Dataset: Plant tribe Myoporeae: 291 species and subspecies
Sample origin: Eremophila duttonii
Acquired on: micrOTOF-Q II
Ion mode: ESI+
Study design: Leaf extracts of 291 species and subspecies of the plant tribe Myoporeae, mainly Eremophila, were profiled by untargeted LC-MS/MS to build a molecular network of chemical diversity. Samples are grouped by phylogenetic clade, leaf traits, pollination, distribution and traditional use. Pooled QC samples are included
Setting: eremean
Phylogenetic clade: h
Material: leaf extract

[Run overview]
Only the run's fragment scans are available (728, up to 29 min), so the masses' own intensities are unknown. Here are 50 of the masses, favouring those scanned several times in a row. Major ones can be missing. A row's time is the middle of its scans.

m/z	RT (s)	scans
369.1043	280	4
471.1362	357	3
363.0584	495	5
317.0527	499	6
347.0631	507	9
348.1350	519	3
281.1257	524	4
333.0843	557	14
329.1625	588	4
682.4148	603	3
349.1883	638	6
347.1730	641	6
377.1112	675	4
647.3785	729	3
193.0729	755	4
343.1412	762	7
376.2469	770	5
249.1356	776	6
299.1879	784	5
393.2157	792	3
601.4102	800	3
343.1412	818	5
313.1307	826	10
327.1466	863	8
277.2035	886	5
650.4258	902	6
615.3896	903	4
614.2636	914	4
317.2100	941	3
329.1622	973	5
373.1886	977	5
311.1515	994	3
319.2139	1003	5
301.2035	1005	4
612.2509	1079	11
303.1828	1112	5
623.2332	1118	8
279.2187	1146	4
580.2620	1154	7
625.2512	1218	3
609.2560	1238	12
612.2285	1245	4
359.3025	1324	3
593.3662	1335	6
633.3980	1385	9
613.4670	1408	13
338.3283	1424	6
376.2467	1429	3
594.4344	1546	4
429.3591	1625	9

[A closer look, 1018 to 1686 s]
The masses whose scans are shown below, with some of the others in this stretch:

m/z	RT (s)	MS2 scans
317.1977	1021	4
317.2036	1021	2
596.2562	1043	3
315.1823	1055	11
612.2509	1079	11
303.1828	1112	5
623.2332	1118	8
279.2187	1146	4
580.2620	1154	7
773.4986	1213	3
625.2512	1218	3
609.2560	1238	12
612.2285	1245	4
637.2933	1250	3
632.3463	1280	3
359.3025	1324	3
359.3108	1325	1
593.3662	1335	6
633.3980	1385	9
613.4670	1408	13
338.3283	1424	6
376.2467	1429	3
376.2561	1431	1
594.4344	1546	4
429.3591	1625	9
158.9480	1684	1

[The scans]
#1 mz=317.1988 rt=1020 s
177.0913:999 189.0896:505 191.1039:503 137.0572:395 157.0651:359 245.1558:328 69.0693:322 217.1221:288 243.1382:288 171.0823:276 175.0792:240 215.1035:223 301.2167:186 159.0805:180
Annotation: Probably not a sample metabolite as such: calcium adduct ion, CaC15H33O4+. Confidence 0.52.

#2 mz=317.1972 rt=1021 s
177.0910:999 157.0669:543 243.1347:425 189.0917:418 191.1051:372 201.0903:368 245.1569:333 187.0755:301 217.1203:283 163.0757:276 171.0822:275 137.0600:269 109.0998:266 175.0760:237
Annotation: Probably not a sample metabolite as such: calcium adduct ion, CaC15H33O4+. Confidence 0.52.

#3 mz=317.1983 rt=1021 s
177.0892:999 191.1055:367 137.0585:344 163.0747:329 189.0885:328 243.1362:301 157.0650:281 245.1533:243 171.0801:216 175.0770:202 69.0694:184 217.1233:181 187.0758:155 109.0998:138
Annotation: Probably not a sample metabolite as such: calcium adduct ion, CaC15H33O4+. Confidence 0.52.

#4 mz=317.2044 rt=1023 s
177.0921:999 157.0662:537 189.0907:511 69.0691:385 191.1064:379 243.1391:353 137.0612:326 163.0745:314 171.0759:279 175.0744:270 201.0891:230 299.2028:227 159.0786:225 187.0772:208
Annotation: Probably not a sample metabolite as such: calcium adduct ion, CaC15H33O4+. Confidence 0.60.

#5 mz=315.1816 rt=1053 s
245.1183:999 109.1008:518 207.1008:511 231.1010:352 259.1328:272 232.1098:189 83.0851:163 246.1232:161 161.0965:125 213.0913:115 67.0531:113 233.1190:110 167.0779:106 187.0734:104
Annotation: Likely metal adduct ion. Confidence 0.52.

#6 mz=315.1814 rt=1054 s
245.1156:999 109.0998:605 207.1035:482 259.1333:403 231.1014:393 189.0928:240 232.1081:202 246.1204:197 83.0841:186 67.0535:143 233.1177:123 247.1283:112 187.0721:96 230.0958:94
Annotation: Likely metal adduct ion. Confidence 0.52.

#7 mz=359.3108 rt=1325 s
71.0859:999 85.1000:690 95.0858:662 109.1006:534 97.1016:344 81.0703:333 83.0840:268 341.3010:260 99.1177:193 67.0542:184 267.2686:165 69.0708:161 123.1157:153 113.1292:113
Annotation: Probably MG 18:0, C21H42O4, as [M+H]+. Confidence 0.72.
Peaks: 341.3010 = C21H41O3+ loss of H2O | 267.2686 = C18H35O+ loss of C3H8O3 | 123.1157 = C9H15+ | 109.1006 = C8H13+ | 99.1177 = C7H15+ | 97.1016 = C7H13+ | 95.0858 = C7H11+ | 85.1000 = C6H13+ | 83.0840 = C6H11+ | 81.0703 = C6H9+ | 71.0859 = C5H11+ | 69.0708 = C5H9+ | 67.0542 = C5H7+

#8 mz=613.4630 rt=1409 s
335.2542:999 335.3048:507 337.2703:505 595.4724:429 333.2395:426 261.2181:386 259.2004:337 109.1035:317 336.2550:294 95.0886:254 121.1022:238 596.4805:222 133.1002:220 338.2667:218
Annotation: Best ion formula, uncertain: C35H65O8+. A better scan would help confirm this.

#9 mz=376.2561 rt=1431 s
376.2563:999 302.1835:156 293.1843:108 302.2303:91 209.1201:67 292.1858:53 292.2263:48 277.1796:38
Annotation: [M+H]+ of C21H33N3O3; best candidate, uncertain: CC(C)(C)C(=O)Nc1cc(NC(=O)C(C)(C)C)cc(NC(=O)C(C)(C)C)c1. A better scan would help confirm this. Confidence 0.59.
Ranked candidates for C21H33N3O3 [M+H]+: CC(C)(C)C(=O)Nc1cc(NC(=O)C(C)(C)C)cc(NC(=O)C(C)(C)C)c1 (0.59) | something else (0.41)
Peaks: 376.2563 = C21H34N3O3+ (precursor) | 302.1835 = C17H24N3O2+ loss of C4H10O | 293.1843 = C16H25N2O3+ loss of C5H9N | 292.2263 = C18H30NO2+ loss of C3H4N2O | 277.1796 = C17H25O3+ loss of C4H9N3

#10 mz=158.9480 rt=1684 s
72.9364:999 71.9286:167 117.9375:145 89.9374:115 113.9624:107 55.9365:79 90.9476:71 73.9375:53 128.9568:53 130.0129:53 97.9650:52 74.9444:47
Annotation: Likely inorganic or metal-containing ion. Confidence 0.80.

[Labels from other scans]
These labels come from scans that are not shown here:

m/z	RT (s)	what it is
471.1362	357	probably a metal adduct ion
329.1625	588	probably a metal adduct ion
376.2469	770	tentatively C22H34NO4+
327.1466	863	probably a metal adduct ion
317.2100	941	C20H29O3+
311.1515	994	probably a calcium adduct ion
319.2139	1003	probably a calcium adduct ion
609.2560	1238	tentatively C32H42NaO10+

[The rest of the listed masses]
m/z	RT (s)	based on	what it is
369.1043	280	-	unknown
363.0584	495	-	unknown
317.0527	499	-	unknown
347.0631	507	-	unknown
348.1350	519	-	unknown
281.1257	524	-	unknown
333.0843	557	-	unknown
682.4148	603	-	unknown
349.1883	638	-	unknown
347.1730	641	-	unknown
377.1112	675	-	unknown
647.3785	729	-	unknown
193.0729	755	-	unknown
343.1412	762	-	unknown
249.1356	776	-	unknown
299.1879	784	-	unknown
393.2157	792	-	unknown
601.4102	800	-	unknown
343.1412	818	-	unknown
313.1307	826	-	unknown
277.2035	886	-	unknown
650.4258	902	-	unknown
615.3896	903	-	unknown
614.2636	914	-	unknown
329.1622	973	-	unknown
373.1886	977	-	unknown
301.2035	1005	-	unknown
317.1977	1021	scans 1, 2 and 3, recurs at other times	probably a calcium adduct ion (perhaps background, or a peak's tail)
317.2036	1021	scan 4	probably a calcium adduct ion
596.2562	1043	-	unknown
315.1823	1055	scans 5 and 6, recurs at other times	probably a metal adduct ion (perhaps background, or a peak's tail)
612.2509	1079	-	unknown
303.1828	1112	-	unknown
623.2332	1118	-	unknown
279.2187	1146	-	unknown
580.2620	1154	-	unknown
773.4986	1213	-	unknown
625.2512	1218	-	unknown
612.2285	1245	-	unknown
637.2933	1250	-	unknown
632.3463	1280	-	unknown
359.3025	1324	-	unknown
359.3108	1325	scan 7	likely MG 18:0, C21H42O4 [M+H]+
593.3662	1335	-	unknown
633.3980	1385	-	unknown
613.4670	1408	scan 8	tentatively C35H65O8+
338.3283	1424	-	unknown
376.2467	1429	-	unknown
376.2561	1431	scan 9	tentatively CC(C)(C)C(=O)Nc1cc(NC(=O)C(C)(C)C)cc(NC(=O)C(C)(C)C)c1, C21H33N3O3 [M+H]+, usually a lab contaminant
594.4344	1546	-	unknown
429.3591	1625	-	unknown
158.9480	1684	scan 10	probably an inorganic or metal-containing ion